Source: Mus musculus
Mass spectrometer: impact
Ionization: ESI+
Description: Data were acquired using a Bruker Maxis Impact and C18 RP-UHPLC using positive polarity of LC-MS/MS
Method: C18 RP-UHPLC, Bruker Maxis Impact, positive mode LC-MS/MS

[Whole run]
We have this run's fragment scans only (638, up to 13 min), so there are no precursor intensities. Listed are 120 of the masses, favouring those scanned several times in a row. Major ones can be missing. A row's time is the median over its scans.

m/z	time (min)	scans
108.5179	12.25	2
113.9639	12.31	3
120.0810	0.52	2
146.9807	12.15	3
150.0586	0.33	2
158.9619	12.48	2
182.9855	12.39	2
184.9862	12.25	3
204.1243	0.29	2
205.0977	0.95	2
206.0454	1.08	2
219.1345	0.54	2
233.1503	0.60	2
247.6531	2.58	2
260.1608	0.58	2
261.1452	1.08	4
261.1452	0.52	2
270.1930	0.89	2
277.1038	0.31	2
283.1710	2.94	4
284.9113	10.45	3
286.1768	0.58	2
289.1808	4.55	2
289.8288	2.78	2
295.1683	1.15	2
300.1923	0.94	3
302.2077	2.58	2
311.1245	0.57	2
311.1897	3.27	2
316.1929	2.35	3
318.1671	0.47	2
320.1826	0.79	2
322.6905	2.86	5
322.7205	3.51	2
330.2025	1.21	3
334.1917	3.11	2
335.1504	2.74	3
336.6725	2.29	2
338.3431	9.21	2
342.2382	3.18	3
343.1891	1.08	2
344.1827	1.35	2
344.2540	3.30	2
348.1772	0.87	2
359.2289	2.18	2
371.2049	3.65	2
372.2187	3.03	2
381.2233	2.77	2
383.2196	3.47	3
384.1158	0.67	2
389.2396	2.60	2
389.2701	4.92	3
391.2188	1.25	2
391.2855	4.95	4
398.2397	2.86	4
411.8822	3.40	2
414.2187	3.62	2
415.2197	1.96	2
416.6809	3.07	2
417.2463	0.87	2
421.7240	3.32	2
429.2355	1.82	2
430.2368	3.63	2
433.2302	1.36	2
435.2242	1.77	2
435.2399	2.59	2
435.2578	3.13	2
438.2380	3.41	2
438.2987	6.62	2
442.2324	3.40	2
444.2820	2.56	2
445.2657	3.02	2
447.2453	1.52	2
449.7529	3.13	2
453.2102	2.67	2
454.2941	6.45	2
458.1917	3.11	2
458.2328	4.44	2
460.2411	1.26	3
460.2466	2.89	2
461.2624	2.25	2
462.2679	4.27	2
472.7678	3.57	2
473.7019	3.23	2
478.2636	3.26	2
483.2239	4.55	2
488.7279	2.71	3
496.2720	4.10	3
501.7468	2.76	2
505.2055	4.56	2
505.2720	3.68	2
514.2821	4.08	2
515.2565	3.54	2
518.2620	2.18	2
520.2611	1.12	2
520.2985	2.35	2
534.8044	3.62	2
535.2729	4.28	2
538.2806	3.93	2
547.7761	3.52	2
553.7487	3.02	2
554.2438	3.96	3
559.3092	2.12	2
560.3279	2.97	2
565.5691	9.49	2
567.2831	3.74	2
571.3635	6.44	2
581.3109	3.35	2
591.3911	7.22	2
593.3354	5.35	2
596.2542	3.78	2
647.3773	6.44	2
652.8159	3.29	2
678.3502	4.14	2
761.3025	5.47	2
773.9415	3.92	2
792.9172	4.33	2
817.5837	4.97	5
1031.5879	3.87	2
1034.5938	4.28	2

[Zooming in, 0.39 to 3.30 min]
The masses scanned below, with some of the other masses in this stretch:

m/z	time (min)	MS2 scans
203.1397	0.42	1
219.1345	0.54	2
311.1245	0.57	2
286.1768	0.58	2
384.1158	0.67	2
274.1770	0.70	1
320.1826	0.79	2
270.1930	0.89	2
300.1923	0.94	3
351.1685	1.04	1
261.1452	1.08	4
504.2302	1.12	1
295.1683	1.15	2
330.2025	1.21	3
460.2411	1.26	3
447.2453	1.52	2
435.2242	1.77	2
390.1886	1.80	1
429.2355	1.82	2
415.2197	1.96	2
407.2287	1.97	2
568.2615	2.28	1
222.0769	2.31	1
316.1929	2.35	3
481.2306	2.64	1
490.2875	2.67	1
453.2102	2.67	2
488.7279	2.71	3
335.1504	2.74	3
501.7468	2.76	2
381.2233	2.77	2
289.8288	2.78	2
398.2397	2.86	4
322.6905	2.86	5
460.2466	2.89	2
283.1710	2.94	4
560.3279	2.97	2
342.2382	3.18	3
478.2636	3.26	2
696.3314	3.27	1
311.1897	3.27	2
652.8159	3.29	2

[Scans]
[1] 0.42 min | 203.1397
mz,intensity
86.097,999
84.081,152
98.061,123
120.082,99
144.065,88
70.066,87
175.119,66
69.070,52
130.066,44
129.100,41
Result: Likely formula C9H18N2O3 ([M+H]+, ion C9H19N2O3+). Confidence 0.92.
Chance of each structure for C9H18N2O3 [M+H]+: 0.22 Ala-Ile, CCC(C)C(NC(=O)C(C)N)C(=O)O | 0.04 Ala-Leu, CC(C)CC(NC(=O)C(C)N)C(=O)O | 0.74 none of these
Annotated peaks: m/z 69.070 C5H9+ | m/z 84.081 C5H10N+ | m/z 86.097 C5H12N+ | m/z 98.061 C5H8NO+ | m/z 144.065 C6H10NO3+ (C3H9N lost)

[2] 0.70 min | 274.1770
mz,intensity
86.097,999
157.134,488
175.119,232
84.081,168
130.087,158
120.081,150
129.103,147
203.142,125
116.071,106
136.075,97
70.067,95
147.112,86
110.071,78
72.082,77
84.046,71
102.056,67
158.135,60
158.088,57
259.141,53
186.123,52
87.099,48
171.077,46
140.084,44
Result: Likely formula C12H23N3O4 ([M+H]+, ion C12H24N3O4+). Confidence 0.96.
Chance of each structure for C12H23N3O4 [M+H]+: 0.15 Ile-Ala-Ala, CCC(C)C(N)C(=O)NC(C)C(=O)NC(C)C(=O)O | 0.11 Leu-Ala-Ala, CC(C)CC(N)C(=O)NC(C)C(=O)NC(C)C(=O)O | 0.74 none of these
Annotated peaks: m/z 72.082 C4H10N+ | m/z 84.046 C4H6NO+ | m/z 84.081 C5H10N+ | m/z 86.097 C5H12N+ | m/z 102.056 C4H8NO2+ | m/z 110.071 C5H8N3+ | m/z 116.071 C5H10NO2+ | m/z 130.087 C6H12NO2+ | m/z 157.134 C8H17N2O+ | m/z 171.077 C7H11N2O3+ | m/z 186.123 C8H16N3O2+ (C4H8O2 lost) | m/z 203.142 C12H17N3+•

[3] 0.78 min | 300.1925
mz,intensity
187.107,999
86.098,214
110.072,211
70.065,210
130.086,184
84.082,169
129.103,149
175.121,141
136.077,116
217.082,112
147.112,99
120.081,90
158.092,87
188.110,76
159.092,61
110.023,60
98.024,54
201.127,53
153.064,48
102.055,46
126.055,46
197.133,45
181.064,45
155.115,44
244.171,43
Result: Likely formula C14H25N3O4 ([M+H]+, ion C14H26N3O4+). Confidence 0.94.
Chance of each structure for C14H25N3O4 [M+H]+: 0.06 Ile-Pro-Ala, CCC(C)C(N)C(=O)N1CCCC1C(=O)NC(C)C(=O)O | 0.04 Leu-Pro-Ala, CC(C)CC(N)C(=O)N1CCCC1C(=O)NC(C)C(=O)O | 0.90 none of these
Annotated peaks: m/z 70.065 C4H8N+ | m/z 86.098 C5H12N+ | m/z 98.024 C4H4NO2+ | m/z 102.055 C4H8NO2+ | m/z 110.023 C5H4NO2+ | m/z 110.072 C5H8N3+ | m/z 126.055 C6H8NO2+ | m/z 130.086 C6H12NO2+ | m/z 158.092 C6H12N3O2+ | m/z 159.092 C10H11N2+ | m/z 187.107 C8H15N2O3+

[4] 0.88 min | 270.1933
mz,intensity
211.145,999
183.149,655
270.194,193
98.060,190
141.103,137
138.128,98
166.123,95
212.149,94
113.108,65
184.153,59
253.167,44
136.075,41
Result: Likely formula C12H23N5O2 ([M+H]+, ion C12H24N5O2+). Confidence 0.97. Class: Carboxylic acids and derivatives.
Chance of each structure for C12H23N5O2 [M+H]+: 0.44 cyclo(L-Leu-Arg), CC(C)CC1NC(=O)C(CCCNC(=N)N)NC1=O | 0.07 CCC(C)C1NC(=O)C(CCCNC(=N)N)NC1=O (in silico) | 0.49 none of these
Annotated peaks: m/z 98.060 C5H8NO+ | m/z 113.108 C6H13N2+ | m/z 138.128 C9H16N+ | m/z 141.103 C7H13N2O+ | m/z 166.123 C10H16NO+ | m/z 183.149 C10H19N2O+ (C2H5N3O lost) | m/z 211.145 C11H19N2O2+ (CH5N3 lost) | m/z 253.167 C12H21N4O2+ (NH3 lost) | m/z 270.194 precursor

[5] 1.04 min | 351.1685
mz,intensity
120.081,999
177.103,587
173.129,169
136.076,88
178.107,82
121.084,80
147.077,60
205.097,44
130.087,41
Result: Likely formula C16H22N4O5 ([M+H]+, ion C16H23N4O5+). Confidence 0.93.
Chance of each structure for C16H22N4O5 [M+H]+: 0.47 Gly-Phe-Gln, NCC(=O)NC(Cc1ccccc1)C(=O)NC(CCC(N)=O)C(=O)O | 0.53 none of these
Annotated peaks: m/z 130.087 C6H12NO2+ | m/z 147.077 C5H11N2O3+ | m/z 173.129 C8H17N2O2+ | m/z 177.103 C10H13N2O+ | m/z 205.097 C11H13N2O2+

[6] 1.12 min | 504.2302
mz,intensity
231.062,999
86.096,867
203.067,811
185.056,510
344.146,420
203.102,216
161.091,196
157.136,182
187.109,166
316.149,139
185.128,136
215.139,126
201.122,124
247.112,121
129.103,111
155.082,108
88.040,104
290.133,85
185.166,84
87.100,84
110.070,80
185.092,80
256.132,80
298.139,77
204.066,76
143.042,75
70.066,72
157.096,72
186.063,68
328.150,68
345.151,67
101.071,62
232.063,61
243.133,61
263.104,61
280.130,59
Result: Likely formula C20H33N5O10 ([M+H]+, ion C20H34N5O10+). Confidence 0.97. Class: Polypeptides.
Chance of each structure for C20H33N5O10 [M+H]+: 0.19 CC(C)CC(NC(=O)C(CC(=O)O)NC(=O)C(N)CC(=O)O)C(=O)NC(C)C(=O)NC(C)C(=O)O (in silico) | 0.81 none of these
Annotated peaks: m/z 70.066 C4H8N+ | m/z 86.096 C5H12N+ | m/z 88.040 C3H6NO2+ | m/z 101.071 C4H9N2O+ | m/z 155.082 C7H11N2O2+ | m/z 185.056 C7H9N2O4+ | m/z 185.092 C8H13N2O3+ | m/z 185.128 C9H17N2O2+ | m/z 185.166 C10H21N2O+ | m/z 186.063 C5H8N5O3+ | m/z 187.109 C8H15N2O3+ | m/z 203.067 C7H11N2O5+ | m/z 204.066 C11H10NO3+ | m/z 215.139 C10H19N2O3+ | m/z 231.062 C8H11N2O6+ | m/z 263.104 C13H15N2O4+ | m/z 280.130 C13H18N3O4+ | m/z 298.139 C13H20N3O5+ | m/z 328.150 C14H22N3O6+ | m/z 344.146 C14H22N3O7+

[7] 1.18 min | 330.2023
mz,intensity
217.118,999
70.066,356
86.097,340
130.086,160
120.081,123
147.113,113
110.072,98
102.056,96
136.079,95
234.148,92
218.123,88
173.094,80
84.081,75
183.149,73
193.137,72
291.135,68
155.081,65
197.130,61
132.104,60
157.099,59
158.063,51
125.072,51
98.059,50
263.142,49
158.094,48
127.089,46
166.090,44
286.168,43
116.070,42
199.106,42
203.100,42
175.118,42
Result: Likely formula C15H27N3O5 ([M+H]+, ion C15H28N3O5+). Confidence 0.95.
Chance of each structure for C15H27N3O5 [M+H]+: 0.08 Ile-Pro-Thr, CCC(C)C(N)C(=O)N1CCCC1C(=O)NC(C(=O)O)C(C)O | 0.04 Leu-Thr-Pro, CC(C)CC(N)C(=O)NC(C(=O)N1CCCC1C(=O)O)C(C)O | 0.88 none of these
Annotated peaks: m/z 70.066 C4H8N+ | m/z 84.081 C5H10N+ | m/z 86.097 C5H12N+ | m/z 110.072 C5H8N3+ | m/z 116.070 C5H10NO2+ | m/z 125.072 C6H9N2O+ | m/z 183.149 C10H19N2O+ | m/z 217.118 C9H17N2O4+

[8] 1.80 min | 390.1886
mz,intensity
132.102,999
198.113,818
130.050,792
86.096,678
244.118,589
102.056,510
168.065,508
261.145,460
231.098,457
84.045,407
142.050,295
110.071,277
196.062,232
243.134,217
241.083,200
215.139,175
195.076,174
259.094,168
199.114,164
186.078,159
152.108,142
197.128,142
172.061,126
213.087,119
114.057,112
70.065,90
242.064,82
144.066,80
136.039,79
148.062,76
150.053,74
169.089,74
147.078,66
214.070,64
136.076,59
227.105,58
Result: Likely formula C16H27N3O8 ([M+H]+, ion C16H28N3O8+). Confidence 0.98.
Chance of each structure for C16H27N3O8 [M+H]+: 0.20 CC(C)CC(NC(=O)CCC(NC(=O)CCC(N)C(=O)O)C(=O)O)C(=O)O (in silico) | 0.80 none of these
Annotated peaks: m/z 70.065 C4H8N+ | m/z 84.045 C4H6NO+ | m/z 86.096 C5H12N+ | m/z 102.056 C4H8NO2+ | m/z 110.071 C5H8N3+ | m/z 130.050 C5H8NO3+ | m/z 132.102 C6H14NO2+ | m/z 136.039 C7H6NO2+ | m/z 142.050 C6H8NO3+ | m/z 144.066 C6H10NO3+ | m/z 152.108 C9H14NO+ | m/z 168.065 C8H10NO3+ | m/z 172.061 C7H10NO4+ | m/z 186.078 C11H10N2O+• | m/z 196.062 C9H10NO4+ | m/z 197.128 C10H17N2O2+ | m/z 198.113 C10H16NO3+ | m/z 213.087 C9H13N2O4+ | m/z 214.070 C9H12NO5+ | m/z 215.139 C10H19N2O3+ | m/z 231.098 C9H15N2O5+ | m/z 241.083 C10H13N2O5+ | m/z 243.134 C11H19N2O4+ | m/z 244.118 C11H18NO5+ | m/z 259.094 C10H15N2O6+ | m/z 261.145 C11H21N2O5+

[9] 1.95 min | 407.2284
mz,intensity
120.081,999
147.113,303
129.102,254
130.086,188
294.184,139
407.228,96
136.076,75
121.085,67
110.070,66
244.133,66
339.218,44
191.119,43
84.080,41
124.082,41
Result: Likely formula C20H30N4O5 ([M+H]+, ion C20H31N4O5+). Confidence 0.96.
Chance of each structure for C20H30N4O5 [M+H]+: 0.22 CC(=O)NC(C)C(=O)NC(Cc1ccccc1)C(=O)NC(CCCCN)C(=O)O (in silico) | 0.78 none of these
Annotated peaks: m/z 130.086 C6H12NO2+ | m/z 191.119 C11H15N2O+ | m/z 244.133 C15H18NO2+ | m/z 407.228 precursor

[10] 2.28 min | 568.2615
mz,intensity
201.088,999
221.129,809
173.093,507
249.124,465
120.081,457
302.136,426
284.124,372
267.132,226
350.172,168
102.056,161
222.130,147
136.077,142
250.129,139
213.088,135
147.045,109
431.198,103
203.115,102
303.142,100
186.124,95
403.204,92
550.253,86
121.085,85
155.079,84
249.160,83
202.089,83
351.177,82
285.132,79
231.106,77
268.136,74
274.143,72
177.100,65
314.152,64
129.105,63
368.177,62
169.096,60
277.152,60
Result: Likely formula C25H37N5O10 ([M+H]+, ion C25H38N5O10+). Confidence 0.98. Class: Polypeptides.
Chance of each structure for C25H37N5O10 [M+H]+: 0.19 CC(N)C(=O)NC(CCC(=O)O)C(=O)NC(C(=O)NC(Cc1ccccc1)C(=O)NC(C(=O)O)C(C)O)C(C)O (in silico) | 0.81 none of these
Annotated peaks: m/z 102.056 C4H8NO2+ | m/z 147.045 C9H7O2+ | m/z 173.093 C7H13N2O3+ | m/z 186.124 C8H16N3O2+ | m/z 201.088 C8H13N2O4+ | m/z 203.115 C7H15N4O3+ | m/z 213.088 C9H13N2O4+ | m/z 221.129 C12H17N2O2+ | m/z 249.124 C13H17N2O3+ | m/z 249.160 C14H21N2O2+ | m/z 277.152 C10H21N4O5+ | m/z 284.124 C12H18N3O5+ | m/z 302.136 C12H20N3O6+ | m/z 350.172 C17H24N3O5+ | m/z 368.177 C12H26N5O8+ | m/z 403.204 C13H31N4O10+ | m/z 431.198 C24H25N5O3+• | m/z 550.253 C25H36N5O9+ (H2O lost)

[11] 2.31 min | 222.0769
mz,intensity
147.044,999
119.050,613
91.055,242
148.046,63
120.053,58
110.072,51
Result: Ion formula C11H12NO4+; adduct and structure open. Confidence 1.00.
Annotated peaks: m/z 91.055 C7H7+ | m/z 119.050 C8H7O+ | m/z 147.044 C9H7O2+ (C2H5NO2 lost)

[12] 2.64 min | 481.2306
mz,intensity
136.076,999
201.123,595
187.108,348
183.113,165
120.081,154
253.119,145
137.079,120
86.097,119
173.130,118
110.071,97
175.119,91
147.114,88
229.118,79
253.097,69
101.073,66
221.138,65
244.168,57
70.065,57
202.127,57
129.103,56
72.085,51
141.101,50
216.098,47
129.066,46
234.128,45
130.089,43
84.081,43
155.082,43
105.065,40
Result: Likely formula C22H32N4O8 ([M+H]+, ion C22H33N4O8+). Confidence 0.93. Class: Polypeptides.
Chance of each structure for C22H32N4O8 [M+H]+: 0.07 CC(C)CC(NC(=O)C(N)CC(=O)O)C(=O)NC(Cc1ccc(O)cc1)C(=O)NC(C)C(=O)O (in silico) | 0.06 CCC(C)C(NC(=O)C(N)CC(=O)O)C(=O)NC(Cc1ccc(O)cc1)C(=O)NC(C)C(=O)O (in silico) | 0.87 none of these
Annotated peaks: m/z 70.065 C4H8N+ | m/z 84.081 C5H10N+ | m/z 86.097 C5H12N+ | m/z 129.066 C5H9N2O2+ | m/z 155.082 C7H11N2O2+ | m/z 183.113 C9H15N2O2+ | m/z 187.108 C8H15N2O3+ | m/z 201.123 C9H17N2O3+ | m/z 216.098 C8H14N3O4+ | m/z 221.138 C10H21O5+ | m/z 229.118 C10H17N2O4+ | m/z 234.128 C17H16N+ | m/z 253.097 C15H13N2O2+ | m/z 253.119 C12H17N2O4+

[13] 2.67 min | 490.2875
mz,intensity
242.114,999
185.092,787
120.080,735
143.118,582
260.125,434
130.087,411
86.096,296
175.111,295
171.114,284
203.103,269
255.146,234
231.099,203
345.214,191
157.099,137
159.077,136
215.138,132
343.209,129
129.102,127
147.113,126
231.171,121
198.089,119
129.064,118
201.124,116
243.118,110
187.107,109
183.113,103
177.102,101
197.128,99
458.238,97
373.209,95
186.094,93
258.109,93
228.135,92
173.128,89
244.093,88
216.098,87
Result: Likely formula C21H39N5O8 ([M+H]+, ion C21H40N5O8+). Confidence 0.93.
Annotated peaks: m/z 86.096 C5H12N+ | m/z 130.087 C6H12NO2+ | m/z 143.118 C7H15N2O+ | m/z 159.077 C6H11N2O3+ | m/z 171.114 C8H15N2O2+ | m/z 173.128 C8H17N2O2+ | m/z 177.102 C10H13N2O+ | m/z 183.113 C9H15N2O2+ | m/z 185.092 C8H13N2O3+ | m/z 187.107 C8H15N2O3+ | m/z 197.128 C10H17N2O2+ | m/z 198.089 C10H14O4+• | m/z 201.124 C9H17N2O3+ | m/z 203.103 C8H15N2O4+ | m/z 216.098 C8H14N3O4+ | m/z 228.135 C10H18N3O3+ | m/z 231.099 C9H15N2O5+ | m/z 231.171 C11H23N2O3+ | m/z 242.114 C10H16N3O4+ | m/z 244.093 C9H14N3O5+ | m/z 258.109 C10H16N3O5+ | m/z 260.125 C10H18N3O5+ | m/z 343.209 C13H31N2O8+ | m/z 345.214 C15H29N4O5+ | m/z 373.209 C16H29N4O6+

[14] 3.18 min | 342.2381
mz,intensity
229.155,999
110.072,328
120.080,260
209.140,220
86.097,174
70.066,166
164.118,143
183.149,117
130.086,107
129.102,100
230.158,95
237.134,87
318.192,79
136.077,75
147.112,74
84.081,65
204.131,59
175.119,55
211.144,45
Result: Likely formula C17H31N3O4 ([M+H]+, ion C17H32N3O4+). Confidence 0.95.
Annotated peaks: m/z 70.066 C4H8N+ | m/z 84.081 C5H10N+ | m/z 86.097 C5H12N+ | m/z 110.072 C5H8N3+ | m/z 130.086 C6H12NO2+ | m/z 164.118 C9H14N3+ | m/z 183.149 C10H19N2O+ | m/z 229.155 C11H21N2O3+

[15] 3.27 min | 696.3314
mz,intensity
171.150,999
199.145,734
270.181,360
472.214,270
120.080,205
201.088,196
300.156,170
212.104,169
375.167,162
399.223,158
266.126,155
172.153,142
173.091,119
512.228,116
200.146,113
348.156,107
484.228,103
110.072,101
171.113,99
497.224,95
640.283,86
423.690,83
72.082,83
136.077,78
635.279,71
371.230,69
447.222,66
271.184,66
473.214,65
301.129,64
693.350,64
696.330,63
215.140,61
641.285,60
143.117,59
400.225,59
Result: Formula C38H42FN7O5 ([M+H]+), rings plus double bonds: 21. No structure assigned.
Annotated peaks: m/z 72.082 C4H10N+ | m/z 171.113 C8H15N2O2+ | m/z 171.150 C9H19N2O+ | m/z 199.145 C10H19N2O2+ | m/z 215.140 C10H19N2O3+ | m/z 270.181 C13H24N3O3+ | m/z 300.156 C13H22N3O5+ | m/z 371.230 C17H31N4O5+ | m/z 375.167 C18H23N4O5+ | m/z 399.223 C27H28FN2+ | m/z 512.228 C35H29FN2O+• | m/z 635.279 C36H36FN6O4+ (C2H7NO lost) | m/z 696.330 precursor

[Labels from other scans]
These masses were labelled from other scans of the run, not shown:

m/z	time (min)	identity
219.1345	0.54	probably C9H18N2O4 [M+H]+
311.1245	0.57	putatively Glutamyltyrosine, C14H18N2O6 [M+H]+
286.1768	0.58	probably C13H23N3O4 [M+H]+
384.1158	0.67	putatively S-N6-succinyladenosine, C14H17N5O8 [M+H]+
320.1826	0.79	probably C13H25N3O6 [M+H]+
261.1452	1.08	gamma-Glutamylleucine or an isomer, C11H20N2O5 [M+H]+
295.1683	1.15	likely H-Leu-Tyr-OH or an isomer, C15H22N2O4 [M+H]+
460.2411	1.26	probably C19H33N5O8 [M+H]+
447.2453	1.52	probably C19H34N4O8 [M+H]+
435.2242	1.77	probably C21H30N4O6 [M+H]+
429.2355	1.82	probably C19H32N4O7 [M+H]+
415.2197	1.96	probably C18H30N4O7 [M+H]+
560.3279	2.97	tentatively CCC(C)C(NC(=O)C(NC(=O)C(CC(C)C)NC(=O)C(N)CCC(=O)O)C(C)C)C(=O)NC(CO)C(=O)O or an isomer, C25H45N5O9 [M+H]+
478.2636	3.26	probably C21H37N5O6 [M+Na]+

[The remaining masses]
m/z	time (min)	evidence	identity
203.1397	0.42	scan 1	probably C9H18N2O3 [M+H]+
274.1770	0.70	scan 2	probably C12H23N3O4 [M+H]+
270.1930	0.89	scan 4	probably C12H23N5O2 [M+H]+
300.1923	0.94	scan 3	probably C14H25N3O4 [M+H]+
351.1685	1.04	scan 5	probably C16H22N4O5 [M+H]+
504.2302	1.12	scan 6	probably C20H33N5O10 [M+H]+
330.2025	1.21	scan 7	probably C15H27N3O5 [M+H]+
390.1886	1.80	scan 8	probably C16H27N3O8 [M+H]+
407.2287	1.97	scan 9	probably C20H30N4O5 [M+H]+
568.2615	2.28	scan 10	probably C25H37N5O10 [M+H]+
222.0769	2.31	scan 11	C11H12NO4+
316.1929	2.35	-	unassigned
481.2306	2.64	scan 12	probably C22H32N4O8 [M+H]+
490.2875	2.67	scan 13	probably C21H39N5O8 [M+H]+
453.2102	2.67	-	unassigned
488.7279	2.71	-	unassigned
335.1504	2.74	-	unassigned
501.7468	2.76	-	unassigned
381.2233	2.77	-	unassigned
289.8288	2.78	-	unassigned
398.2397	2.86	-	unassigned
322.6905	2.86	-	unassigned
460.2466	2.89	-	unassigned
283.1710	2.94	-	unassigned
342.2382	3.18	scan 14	probably C17H31N3O4 [M+H]+
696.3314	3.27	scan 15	probably C38H42FN7O5 [M+H]+
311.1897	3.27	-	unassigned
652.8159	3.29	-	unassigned